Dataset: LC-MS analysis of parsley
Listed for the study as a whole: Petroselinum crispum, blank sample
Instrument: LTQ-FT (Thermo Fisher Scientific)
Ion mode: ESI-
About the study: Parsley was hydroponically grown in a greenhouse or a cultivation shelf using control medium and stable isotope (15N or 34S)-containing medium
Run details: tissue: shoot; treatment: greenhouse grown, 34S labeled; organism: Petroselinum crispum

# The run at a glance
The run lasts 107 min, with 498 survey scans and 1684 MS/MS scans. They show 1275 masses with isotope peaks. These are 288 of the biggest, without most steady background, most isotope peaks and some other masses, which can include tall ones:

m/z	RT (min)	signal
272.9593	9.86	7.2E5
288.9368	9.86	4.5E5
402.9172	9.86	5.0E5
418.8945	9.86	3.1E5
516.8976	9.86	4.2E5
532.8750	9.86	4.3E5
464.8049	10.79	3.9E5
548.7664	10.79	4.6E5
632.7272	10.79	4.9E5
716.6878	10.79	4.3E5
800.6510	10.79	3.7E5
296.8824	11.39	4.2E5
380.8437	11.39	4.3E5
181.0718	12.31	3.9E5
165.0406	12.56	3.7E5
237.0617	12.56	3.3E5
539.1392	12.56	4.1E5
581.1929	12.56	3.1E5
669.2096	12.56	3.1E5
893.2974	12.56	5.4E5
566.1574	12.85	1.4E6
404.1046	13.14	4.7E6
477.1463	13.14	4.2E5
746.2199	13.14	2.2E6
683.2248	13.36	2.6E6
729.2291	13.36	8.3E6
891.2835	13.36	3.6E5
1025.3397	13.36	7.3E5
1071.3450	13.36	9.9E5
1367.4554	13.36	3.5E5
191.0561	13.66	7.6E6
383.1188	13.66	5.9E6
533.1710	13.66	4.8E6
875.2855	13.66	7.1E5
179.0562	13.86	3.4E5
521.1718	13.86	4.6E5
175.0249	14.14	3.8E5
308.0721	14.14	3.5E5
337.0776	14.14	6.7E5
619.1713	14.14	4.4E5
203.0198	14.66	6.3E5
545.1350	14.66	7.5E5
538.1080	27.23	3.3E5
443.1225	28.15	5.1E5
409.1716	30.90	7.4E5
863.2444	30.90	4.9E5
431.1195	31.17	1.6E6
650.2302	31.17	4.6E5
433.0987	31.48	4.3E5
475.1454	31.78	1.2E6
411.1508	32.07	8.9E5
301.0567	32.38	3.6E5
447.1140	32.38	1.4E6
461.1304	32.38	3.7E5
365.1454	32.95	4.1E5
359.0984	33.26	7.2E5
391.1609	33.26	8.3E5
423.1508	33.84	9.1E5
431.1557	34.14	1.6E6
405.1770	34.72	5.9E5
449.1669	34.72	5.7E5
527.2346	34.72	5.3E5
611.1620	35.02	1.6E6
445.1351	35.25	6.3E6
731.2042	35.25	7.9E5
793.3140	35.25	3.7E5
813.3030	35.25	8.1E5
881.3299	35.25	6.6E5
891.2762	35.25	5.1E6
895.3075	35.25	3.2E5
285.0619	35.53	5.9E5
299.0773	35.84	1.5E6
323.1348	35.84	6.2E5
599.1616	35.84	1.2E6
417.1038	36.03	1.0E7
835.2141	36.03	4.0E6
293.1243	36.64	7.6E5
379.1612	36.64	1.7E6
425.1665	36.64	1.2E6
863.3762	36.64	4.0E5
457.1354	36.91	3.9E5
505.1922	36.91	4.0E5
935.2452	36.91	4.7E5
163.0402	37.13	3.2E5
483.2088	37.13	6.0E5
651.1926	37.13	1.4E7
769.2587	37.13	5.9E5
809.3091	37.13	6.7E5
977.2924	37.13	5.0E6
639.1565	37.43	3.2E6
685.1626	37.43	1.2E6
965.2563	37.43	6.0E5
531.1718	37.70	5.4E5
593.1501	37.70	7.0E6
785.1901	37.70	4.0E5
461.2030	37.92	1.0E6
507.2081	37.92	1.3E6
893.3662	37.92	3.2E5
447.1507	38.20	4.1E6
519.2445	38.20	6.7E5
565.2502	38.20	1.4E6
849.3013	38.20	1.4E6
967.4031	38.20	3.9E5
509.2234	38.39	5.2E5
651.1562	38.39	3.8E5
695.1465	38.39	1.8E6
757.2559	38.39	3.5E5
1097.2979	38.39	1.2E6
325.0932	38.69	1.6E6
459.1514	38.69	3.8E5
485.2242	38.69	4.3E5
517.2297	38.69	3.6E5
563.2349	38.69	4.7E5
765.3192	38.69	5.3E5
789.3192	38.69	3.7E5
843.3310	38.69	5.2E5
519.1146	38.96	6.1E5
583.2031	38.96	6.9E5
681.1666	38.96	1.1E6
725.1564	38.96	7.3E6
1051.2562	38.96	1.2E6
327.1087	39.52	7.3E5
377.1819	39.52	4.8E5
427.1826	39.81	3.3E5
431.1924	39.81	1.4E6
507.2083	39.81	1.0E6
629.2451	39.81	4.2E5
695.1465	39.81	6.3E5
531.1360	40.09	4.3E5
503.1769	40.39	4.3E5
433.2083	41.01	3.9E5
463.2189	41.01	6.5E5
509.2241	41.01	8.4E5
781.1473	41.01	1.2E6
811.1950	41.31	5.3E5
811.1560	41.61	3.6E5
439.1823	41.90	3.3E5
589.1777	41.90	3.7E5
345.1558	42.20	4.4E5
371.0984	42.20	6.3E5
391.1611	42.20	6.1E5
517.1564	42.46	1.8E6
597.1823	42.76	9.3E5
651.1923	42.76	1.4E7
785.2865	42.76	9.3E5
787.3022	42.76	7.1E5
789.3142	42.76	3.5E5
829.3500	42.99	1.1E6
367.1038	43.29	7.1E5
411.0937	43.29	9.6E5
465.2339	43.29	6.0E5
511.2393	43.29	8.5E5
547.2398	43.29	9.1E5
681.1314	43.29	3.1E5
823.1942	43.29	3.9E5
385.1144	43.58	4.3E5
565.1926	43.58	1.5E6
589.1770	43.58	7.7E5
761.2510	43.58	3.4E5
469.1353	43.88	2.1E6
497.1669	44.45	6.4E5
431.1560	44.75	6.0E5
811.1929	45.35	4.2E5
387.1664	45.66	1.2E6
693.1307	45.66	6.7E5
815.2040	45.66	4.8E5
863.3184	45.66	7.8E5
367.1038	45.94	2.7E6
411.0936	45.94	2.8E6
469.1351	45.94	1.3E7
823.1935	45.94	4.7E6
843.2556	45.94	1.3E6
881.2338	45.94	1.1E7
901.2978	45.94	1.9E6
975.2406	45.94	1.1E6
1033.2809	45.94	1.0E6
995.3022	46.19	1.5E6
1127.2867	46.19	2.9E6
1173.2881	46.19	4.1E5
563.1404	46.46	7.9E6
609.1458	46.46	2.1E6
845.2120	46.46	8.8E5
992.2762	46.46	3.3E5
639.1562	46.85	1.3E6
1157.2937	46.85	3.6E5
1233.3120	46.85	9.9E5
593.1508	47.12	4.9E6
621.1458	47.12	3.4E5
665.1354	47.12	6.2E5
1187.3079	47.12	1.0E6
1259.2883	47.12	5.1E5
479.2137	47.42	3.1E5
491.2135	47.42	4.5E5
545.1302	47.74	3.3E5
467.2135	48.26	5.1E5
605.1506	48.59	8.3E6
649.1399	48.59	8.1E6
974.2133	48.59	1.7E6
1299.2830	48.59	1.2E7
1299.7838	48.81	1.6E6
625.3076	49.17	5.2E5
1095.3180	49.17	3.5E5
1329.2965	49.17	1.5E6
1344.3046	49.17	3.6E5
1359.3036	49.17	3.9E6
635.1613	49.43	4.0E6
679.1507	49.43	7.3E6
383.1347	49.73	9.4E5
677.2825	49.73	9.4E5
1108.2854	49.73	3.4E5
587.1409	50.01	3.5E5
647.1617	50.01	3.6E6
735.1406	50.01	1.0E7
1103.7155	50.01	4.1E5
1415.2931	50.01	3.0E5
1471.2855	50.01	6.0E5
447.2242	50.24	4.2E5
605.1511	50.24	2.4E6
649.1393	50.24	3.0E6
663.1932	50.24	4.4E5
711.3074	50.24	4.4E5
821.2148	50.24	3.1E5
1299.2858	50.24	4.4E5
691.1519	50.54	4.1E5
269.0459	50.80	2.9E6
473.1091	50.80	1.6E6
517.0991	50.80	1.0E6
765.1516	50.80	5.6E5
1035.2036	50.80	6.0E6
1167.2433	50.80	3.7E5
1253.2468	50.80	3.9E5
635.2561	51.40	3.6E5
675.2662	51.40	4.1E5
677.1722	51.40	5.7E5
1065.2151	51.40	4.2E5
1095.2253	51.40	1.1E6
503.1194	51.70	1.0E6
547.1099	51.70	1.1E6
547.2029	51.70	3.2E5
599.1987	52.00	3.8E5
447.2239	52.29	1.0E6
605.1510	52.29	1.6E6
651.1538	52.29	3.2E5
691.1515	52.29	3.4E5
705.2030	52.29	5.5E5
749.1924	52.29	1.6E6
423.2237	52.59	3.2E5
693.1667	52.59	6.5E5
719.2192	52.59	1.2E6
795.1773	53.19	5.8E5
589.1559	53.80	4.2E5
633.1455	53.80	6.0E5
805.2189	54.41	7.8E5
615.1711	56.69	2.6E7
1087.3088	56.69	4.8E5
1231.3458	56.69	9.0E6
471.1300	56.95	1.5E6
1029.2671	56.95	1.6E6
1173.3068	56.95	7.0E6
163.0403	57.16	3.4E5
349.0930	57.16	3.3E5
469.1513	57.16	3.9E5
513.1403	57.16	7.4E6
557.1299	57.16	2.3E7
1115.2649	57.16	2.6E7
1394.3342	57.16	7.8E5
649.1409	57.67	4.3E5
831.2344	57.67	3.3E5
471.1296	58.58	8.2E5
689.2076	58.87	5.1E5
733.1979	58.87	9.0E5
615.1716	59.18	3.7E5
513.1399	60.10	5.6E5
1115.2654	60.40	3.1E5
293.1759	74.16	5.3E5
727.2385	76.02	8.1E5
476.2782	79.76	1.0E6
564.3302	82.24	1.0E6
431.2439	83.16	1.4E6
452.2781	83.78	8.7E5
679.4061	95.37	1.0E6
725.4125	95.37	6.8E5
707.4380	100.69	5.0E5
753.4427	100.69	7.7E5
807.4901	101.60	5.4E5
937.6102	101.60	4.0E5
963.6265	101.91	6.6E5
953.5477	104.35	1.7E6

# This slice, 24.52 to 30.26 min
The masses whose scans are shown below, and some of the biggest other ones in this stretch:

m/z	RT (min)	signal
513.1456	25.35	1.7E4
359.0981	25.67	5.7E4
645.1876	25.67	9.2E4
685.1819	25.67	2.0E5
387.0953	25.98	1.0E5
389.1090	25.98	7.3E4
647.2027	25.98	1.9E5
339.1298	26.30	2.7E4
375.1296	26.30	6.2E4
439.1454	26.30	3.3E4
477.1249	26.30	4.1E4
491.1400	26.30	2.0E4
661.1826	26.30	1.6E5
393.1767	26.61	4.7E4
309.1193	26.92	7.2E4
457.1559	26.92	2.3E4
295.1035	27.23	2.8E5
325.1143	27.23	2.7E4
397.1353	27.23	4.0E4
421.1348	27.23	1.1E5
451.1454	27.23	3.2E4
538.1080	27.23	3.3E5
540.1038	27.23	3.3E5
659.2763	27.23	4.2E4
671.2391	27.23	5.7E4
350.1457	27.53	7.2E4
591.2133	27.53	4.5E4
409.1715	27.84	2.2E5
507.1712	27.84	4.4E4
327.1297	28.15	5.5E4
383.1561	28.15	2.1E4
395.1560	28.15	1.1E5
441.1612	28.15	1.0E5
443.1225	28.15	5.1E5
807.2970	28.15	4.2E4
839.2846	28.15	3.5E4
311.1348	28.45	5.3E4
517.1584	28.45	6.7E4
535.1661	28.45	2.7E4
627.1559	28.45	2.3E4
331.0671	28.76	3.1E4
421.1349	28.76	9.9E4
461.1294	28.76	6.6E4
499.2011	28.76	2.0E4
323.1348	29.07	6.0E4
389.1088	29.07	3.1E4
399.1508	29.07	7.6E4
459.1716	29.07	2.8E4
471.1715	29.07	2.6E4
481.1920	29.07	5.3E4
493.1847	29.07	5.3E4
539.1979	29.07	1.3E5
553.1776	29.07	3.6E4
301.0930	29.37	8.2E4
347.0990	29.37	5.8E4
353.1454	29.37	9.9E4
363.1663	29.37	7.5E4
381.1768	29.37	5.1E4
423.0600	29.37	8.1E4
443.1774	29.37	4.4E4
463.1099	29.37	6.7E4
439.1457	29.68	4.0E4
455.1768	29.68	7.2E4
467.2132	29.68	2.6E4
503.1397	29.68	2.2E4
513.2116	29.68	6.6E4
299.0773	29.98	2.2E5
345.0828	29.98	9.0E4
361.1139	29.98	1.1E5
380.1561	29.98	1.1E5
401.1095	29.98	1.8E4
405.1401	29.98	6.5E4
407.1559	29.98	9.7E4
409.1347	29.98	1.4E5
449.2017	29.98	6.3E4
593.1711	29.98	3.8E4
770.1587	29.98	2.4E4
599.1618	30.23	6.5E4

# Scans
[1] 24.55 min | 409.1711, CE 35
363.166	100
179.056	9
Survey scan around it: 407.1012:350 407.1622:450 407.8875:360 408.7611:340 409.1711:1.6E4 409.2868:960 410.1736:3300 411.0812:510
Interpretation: Best ion formula, uncertain: C17H29O11-. Estimated probability 0.76.
Assigned peaks:
- 363.166 = C16H27O9-
- 179.056 = C6H11O6-

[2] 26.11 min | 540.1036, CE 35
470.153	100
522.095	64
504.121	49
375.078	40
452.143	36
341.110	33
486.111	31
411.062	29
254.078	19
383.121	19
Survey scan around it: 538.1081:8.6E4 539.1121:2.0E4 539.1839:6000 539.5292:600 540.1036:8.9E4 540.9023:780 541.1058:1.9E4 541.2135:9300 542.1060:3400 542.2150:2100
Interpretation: Precursor loses H2O to 522.095, C5H7NO3 to 411.062.

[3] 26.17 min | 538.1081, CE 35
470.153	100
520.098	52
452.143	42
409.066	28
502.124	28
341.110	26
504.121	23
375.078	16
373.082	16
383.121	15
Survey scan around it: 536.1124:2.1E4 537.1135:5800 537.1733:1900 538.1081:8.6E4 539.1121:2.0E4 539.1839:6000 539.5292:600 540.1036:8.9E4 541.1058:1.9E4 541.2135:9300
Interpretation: Precursor loses H2O to 520.098, H2S to 504.121, C5H7NO3 to 409.066.

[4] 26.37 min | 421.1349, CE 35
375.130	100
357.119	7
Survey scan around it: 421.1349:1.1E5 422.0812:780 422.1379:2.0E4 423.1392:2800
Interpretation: Ion formula C17H25O12-; adduct and structure open. Estimated probability 1.00.
Assigned peaks:
- 375.130 = C16H23O10-
- 357.119 = C16H21O9-

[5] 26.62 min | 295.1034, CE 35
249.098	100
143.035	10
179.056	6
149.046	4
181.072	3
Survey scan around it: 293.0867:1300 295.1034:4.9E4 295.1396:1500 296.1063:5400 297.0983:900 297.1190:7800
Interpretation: Ion formula C11H19O9-; adduct and structure open. Estimated probability 0.99.
Assigned peaks:
- 249.098 = C10H17O7-
- 179.056 = C6H11O6-
- 143.035 = C6H7O4-

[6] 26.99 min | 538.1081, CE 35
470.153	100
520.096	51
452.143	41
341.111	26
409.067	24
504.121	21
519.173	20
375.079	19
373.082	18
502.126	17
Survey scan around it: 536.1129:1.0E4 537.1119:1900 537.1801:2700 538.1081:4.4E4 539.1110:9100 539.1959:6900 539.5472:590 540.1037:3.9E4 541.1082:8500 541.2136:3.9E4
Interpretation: Precursor loses H2O to 520.096, H2S to 504.121, C5H7NO3 to 409.067.

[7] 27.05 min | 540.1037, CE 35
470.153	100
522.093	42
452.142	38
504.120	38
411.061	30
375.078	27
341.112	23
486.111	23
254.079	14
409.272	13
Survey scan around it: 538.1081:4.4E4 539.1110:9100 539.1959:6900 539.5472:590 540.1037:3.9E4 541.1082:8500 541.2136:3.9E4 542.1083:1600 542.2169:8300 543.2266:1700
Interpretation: Precursor loses H2O to 522.093, C5H7NO3 to 411.061.

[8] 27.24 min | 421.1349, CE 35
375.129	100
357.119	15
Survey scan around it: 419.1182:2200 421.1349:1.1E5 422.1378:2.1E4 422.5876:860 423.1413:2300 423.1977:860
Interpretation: Ion formula C17H25O12-; adduct and structure open. Estimated probability 1.00.
Assigned peaks:
- 375.129 = C16H23O10-
- 357.119 = C16H21O9-

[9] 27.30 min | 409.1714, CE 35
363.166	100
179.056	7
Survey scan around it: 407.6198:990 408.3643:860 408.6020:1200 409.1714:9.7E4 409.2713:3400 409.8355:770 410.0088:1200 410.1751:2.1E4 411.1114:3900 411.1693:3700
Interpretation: Ion formula C17H29O11-; adduct and structure open. Estimated probability 0.99.
Assigned peaks:
- 363.166 = C16H27O9-
- 179.056 = C6H11O6-

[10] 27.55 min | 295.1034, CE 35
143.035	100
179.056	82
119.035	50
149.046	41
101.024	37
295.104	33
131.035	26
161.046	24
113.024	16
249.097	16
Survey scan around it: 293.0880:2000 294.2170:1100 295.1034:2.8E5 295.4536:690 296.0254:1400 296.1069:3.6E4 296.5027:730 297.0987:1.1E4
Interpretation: Ion formula C11H19O9-; adduct and structure open. Estimated probability 0.99.
Assigned peaks:
- 295.104 = C11H19O9- (precursor)
- 249.097 = C10H17O7-
- 179.056 = C6H11O6-
- 161.046 = C6H9O5-
- 149.046 = C5H9O5-
- 143.035 = C6H7O4-
- 131.035 = C5H7O4-
- 119.035 = C4H7O4-
- 113.024 = C5H5O3-
- 101.024 = C4H5O3-

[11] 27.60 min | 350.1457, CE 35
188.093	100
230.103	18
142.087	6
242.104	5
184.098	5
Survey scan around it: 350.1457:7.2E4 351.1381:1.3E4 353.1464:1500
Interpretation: Best ion formula, uncertain: C14H24NO9-. Estimated probability 0.78.
Assigned peaks:
- 242.104 = C11H16NO5-
- 230.103 = C10H16NO5-
- 188.093 = C8H14NO4-
- 184.098 = C9H14NO3-
- 142.087 = C7H12NO2-

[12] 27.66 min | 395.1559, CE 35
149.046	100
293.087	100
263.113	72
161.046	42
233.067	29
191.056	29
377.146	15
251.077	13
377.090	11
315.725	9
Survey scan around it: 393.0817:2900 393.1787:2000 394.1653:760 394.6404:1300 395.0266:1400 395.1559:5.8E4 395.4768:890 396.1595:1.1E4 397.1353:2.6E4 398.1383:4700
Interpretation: Ion formula C16H27O11-; adduct and structure open. Estimated probability 1.00.
Assigned peaks:
- 377.146 = C16H25O10-
- 293.087 = C11H17O9-
- 263.113 = C11H19O7-
- 251.077 = C9H15O8-
- 233.067 = C9H13O7-
- 191.056 = C7H11O6-
- 161.046 = C6H9O5-
- 149.046 = C5H9O5-

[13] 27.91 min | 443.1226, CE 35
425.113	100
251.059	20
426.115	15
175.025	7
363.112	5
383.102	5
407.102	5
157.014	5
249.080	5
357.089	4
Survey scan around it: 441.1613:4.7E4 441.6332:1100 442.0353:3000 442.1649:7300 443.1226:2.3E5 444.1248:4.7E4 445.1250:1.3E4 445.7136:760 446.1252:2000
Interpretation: Precursor loses H2O to 425.113.

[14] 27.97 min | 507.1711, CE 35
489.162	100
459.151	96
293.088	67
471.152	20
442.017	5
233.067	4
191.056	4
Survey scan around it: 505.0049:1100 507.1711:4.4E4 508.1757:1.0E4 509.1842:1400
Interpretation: Ion C21H31O14-, likely [M-H]- of C21H32O14; structure open. Estimated probability 0.94.
Assigned peaks:
- 489.162 = C21H29O13-
- 471.152 = C21H27O12-
- 459.151 = C20H27O12-
- 293.088 = C11H17O9-
- 233.067 = C9H13O7-

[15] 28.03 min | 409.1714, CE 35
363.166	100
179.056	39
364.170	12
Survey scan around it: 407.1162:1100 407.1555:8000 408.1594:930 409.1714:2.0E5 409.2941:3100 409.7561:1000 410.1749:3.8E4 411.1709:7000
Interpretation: Ion formula C17H29O11-; adduct and structure open. Estimated probability 0.99.
Assigned peaks:
- 363.166 = C16H27O9-
- 179.056 = C6H11O6-

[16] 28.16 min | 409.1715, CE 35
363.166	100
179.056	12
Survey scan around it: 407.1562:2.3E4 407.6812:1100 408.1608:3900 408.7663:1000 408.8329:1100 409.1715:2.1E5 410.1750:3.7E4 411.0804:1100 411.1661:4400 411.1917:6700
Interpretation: Ion formula C17H29O11-; adduct and structure open. Estimated probability 0.99.
Assigned peaks:
- 363.166 = C16H27O9-
- 179.056 = C6H11O6-

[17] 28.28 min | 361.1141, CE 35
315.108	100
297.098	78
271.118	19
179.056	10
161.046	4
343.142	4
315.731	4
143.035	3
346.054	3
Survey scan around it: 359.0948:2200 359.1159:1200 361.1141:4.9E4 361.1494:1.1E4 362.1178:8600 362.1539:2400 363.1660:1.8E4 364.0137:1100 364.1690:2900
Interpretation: Best ion formula, uncertain: C15H21O10-. Estimated probability 0.83.
Assigned peaks:
- 315.108 = C14H19O8-
- 297.098 = C14H17O7-
- 271.118 = C13H19O6-
- 179.056 = C6H11O6-
- 161.046 = C6H9O5-

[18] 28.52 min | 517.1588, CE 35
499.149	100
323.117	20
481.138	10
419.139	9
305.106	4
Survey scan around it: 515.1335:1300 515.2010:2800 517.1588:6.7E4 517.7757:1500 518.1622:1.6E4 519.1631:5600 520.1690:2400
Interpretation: Precursor loses H2O to 499.149, 2 H2O to 481.138.

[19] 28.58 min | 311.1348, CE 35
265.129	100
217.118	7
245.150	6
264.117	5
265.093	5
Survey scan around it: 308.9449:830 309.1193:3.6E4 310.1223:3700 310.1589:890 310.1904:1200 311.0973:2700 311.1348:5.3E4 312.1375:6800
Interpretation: Best ion formula, uncertain: C12H23O9-. A better scan would help confirm this. Estimated probability 0.77.
Assigned peaks:
- 265.129 = C11H21O7-
- 265.093 = C10H17O8-

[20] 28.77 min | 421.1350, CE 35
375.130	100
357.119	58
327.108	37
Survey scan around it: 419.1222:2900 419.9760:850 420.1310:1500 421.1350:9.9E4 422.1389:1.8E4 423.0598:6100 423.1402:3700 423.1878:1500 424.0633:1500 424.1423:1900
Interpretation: Ion formula C17H25O12-; adduct and structure open. Estimated probability 0.99.
Assigned peaks:
- 375.130 = C16H23O10-
- 357.119 = C16H21O9-
- 327.108 = C15H19O8-

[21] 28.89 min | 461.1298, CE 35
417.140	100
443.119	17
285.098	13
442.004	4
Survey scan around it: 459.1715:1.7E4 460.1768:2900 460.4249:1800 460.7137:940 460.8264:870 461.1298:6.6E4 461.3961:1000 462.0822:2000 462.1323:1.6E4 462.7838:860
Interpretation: Precursor loses H2O to 443.119, CO2 to 417.140, C6H8O6 to 285.098.

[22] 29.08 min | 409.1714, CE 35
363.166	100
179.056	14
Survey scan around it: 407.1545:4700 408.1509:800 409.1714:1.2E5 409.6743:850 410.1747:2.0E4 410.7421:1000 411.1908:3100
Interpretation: Ion formula C17H29O11-; adduct and structure open. Estimated probability 0.99.
Assigned peaks:
- 363.166 = C16H27O9-
- 179.056 = C6H11O6-

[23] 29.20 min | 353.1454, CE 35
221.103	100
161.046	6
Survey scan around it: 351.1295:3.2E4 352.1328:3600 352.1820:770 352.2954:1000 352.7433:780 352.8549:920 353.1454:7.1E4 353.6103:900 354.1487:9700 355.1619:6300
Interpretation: Ion formula C14H25O10-; adduct and structure open. Estimated probability 0.99.
Assigned peaks:
- 221.103 = C9H17O6-
- 161.046 = C6H9O5-

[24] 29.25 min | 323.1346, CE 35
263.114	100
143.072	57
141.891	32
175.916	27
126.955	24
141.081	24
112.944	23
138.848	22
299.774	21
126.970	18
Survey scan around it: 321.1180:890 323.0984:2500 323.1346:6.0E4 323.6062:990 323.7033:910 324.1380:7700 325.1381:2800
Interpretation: Precursor loses C2H4O2 to 263.114, C6H12O6 to 143.072.

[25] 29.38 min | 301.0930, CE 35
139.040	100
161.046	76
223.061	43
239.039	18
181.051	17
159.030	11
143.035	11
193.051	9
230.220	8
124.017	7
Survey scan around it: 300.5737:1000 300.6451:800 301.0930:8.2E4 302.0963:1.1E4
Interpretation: Ion formula C13H17O8-; adduct and structure open. Estimated probability 0.99.
Assigned peaks:
- 223.061 = C11H11O5-
- 193.051 = C10H9O4-
- 181.051 = C9H9O4-
- 161.046 = C6H9O5-
- 159.030 = C6H7O5-
- 143.035 = C6H7O4-
- 139.040 = C7H7O3-

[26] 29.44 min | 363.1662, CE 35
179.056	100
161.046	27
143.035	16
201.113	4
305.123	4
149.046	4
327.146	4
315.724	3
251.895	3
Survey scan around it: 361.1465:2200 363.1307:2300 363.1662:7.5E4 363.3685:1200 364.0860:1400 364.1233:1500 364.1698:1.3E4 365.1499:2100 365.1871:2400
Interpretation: Ion formula C16H27O9-; adduct and structure open. Estimated probability 0.99.
Assigned peaks:
- 327.146 = C16H23O7-
- 305.123 = C13H21O8-
- 201.113 = C10H17O4-
- 179.056 = C6H11O6-
- 161.046 = C6H9O5-
- 149.046 = C5H9O5-
- 143.035 = C6H7O4-

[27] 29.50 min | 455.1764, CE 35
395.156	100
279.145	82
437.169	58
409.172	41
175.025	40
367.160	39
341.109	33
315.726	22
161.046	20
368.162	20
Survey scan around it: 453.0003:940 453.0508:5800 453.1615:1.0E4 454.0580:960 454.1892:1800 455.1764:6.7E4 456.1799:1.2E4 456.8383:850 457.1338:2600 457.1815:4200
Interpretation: Ion formula C18H31O13-; adduct and structure open. Estimated probability 0.91.
Assigned peaks:
- 437.169 = C18H29O12-
- 409.172 = C17H29O11-
- 395.156 = C16H27O11-
- 367.160 = C15H27O10-
- 341.109 = C12H21O11-
- 279.145 = C12H23O7-
- 175.025 = C6H7O6-
- 161.046 = C6H9O5-

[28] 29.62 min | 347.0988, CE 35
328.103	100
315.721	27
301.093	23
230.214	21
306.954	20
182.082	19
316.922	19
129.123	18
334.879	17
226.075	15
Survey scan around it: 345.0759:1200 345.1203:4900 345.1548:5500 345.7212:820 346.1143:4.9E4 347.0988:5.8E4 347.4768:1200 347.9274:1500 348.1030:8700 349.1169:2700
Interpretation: Best ion formula, uncertain: C14H19O10-. Another ion of the same compound would help confirm this. Some main peaks are unassigned, so the spectrum may be mixed.

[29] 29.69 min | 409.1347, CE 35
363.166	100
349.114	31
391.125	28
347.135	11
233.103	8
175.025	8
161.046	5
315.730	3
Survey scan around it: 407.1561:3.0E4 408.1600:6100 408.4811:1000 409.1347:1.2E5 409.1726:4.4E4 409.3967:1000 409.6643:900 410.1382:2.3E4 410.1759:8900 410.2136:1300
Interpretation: Precursor loses H2O to 391.125, C2H4O2 to 349.114.

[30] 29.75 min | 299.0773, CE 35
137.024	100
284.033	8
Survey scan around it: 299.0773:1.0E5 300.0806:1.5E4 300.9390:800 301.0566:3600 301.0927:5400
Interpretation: Ion C13H15O8-, likely [M-H]- of C13H16O8; structure open. Estimated probability 0.82.
Assigned peaks:
- 137.024 = C7H5O3-

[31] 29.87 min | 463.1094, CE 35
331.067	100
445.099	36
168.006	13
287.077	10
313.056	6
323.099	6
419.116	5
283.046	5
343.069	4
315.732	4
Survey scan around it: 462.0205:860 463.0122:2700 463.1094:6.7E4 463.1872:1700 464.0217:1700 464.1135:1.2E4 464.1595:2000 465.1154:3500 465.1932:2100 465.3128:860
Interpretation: Best ion formula, uncertain: C18H23O14-. Estimated probability 0.57.
Assigned peaks:
- 445.099 = C18H21O13-
- 331.067 = C13H15O10-
- 323.099 = C12H19O10-
- 313.056 = C13H13O9-
- 287.077 = C12H15O8-
- 283.046 = C12H11O8-
- 168.006 = C7H4O5-•

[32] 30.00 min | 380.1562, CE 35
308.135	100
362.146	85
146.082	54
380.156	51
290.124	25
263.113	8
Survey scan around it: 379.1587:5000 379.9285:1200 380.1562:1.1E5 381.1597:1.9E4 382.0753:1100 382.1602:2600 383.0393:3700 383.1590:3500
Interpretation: Ion C15H26NO10-, likely [M-H]- of C15H27NO10; structure open. Estimated probability 0.91.
Assigned peaks:
- 380.156 = C15H26NO10- (precursor)
- 362.146 = C15H24NO9-
- 308.135 = C12H22NO8-
- 290.124 = C12H20NO7-
- 263.113 = C11H19O7-
- 146.082 = C6H12NO3-
Chance of each structure for C15H27NO10 [M-H]-:
- 0.08 CC(C)(COC1OC(CO)C(O)C(O)C1O)C(O)C(=O)NCCC(=O)O
- 0.07 O=C(O)CCOCC(COCCC(=O)O)(COCCC(=O)O)NCCO
- 0.85 something else

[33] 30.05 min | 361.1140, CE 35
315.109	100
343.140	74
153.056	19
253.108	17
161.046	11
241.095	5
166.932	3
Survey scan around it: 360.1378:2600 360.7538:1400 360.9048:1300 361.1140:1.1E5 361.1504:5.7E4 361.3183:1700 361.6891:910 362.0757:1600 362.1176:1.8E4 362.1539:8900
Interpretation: Precursor loses CH2O2 to 315.109.

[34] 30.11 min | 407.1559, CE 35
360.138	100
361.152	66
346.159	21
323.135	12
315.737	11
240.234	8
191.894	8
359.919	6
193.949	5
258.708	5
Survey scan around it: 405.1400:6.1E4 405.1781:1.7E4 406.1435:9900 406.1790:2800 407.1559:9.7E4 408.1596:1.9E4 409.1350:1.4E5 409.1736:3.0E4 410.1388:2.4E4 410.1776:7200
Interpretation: Best ion formula, uncertain: C17H27O11-. Some main peaks are unassigned, so the spectrum may be mixed.

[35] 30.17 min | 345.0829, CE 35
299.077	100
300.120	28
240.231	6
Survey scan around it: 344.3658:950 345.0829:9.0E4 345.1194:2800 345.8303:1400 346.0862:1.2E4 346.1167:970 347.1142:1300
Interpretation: This mass peaks at the same time as that of scan 30, and together they fit one molecule, C13H16O8, as [M-H]- there and [M+HCOO]- here. The ion is then C14H17O10-.
Assigned peaks:
- 299.077 = C13H15O8-

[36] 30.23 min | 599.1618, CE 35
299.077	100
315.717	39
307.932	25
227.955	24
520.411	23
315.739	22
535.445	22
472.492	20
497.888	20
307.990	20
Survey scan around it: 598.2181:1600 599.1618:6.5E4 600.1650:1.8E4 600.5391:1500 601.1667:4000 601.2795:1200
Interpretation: Best ion formula, uncertain: C26H31O16-. Some main peaks are unassigned, so the spectrum may be mixed.

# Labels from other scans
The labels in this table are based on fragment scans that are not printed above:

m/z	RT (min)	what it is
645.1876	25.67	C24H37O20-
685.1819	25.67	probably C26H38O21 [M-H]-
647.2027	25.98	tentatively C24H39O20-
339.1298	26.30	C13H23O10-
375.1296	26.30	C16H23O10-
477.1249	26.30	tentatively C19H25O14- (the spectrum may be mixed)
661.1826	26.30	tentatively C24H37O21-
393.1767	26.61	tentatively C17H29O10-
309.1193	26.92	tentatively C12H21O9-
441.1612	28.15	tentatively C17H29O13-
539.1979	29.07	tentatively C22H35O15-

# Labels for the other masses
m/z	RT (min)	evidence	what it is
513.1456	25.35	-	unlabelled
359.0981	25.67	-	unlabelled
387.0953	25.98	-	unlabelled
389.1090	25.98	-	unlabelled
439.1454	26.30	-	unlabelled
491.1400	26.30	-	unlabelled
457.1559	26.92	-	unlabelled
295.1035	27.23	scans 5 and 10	C11H19O9-
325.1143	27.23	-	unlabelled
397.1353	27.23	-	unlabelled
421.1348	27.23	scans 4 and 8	C17H25O12-
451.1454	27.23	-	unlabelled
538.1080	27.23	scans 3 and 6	unlabelled
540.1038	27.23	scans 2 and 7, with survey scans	probably an isotope peak of 538.1080
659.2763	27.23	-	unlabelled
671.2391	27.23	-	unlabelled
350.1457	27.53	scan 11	tentatively C14H24NO9-
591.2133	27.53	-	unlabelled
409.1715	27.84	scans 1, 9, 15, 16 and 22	tentatively C17H29O11-
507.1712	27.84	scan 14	probably C21H32O14 [M-H]-
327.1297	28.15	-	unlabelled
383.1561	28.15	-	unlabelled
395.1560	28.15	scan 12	C16H27O11-
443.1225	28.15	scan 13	unlabelled
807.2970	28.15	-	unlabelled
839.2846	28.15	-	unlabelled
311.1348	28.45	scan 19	tentatively C12H23O9-
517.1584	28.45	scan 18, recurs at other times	unlabelled (perhaps background, or a peak's tail)
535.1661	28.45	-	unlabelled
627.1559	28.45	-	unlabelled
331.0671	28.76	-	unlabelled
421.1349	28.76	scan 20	C17H25O12-
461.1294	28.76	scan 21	unlabelled
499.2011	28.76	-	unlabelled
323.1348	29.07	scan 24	unlabelled
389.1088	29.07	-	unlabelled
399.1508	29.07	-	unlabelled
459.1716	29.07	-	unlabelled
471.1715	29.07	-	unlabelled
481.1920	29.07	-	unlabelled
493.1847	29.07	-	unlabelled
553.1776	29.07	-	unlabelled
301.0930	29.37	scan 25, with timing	C13H17O8-, probably an in-source fragment of the molecule that gives 347.0990 (tentatively C14H19O10-)
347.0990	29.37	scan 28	tentatively C14H19O10- (the spectrum may be mixed)
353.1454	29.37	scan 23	C14H25O10-
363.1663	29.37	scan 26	C16H27O9-
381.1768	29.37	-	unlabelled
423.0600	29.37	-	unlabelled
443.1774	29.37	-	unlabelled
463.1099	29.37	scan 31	tentatively C18H23O14-
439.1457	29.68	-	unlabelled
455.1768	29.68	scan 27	C18H31O13-
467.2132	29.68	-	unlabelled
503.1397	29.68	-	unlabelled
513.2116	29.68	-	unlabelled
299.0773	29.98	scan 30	probably C13H16O8 [M-H]-
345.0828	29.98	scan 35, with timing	probably [M+HCOO]- of the molecule that gives 299.0773 (C13H16O8)
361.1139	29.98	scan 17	tentatively C15H21O10-
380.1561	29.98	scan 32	probably C15H27NO10 [M-H]-
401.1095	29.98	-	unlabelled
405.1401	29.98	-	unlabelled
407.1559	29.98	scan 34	tentatively C17H27O11- (the spectrum may be mixed)
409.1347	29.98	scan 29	unlabelled
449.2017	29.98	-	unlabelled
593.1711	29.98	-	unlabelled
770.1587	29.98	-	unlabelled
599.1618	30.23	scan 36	tentatively C26H31O16- (the spectrum may be mixed)

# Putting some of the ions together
- At 29.98 min, 2 masses probably come from one molecule, C13H16O8: 299.0773 [M-H]- and 345.0828 [M+HCOO]-.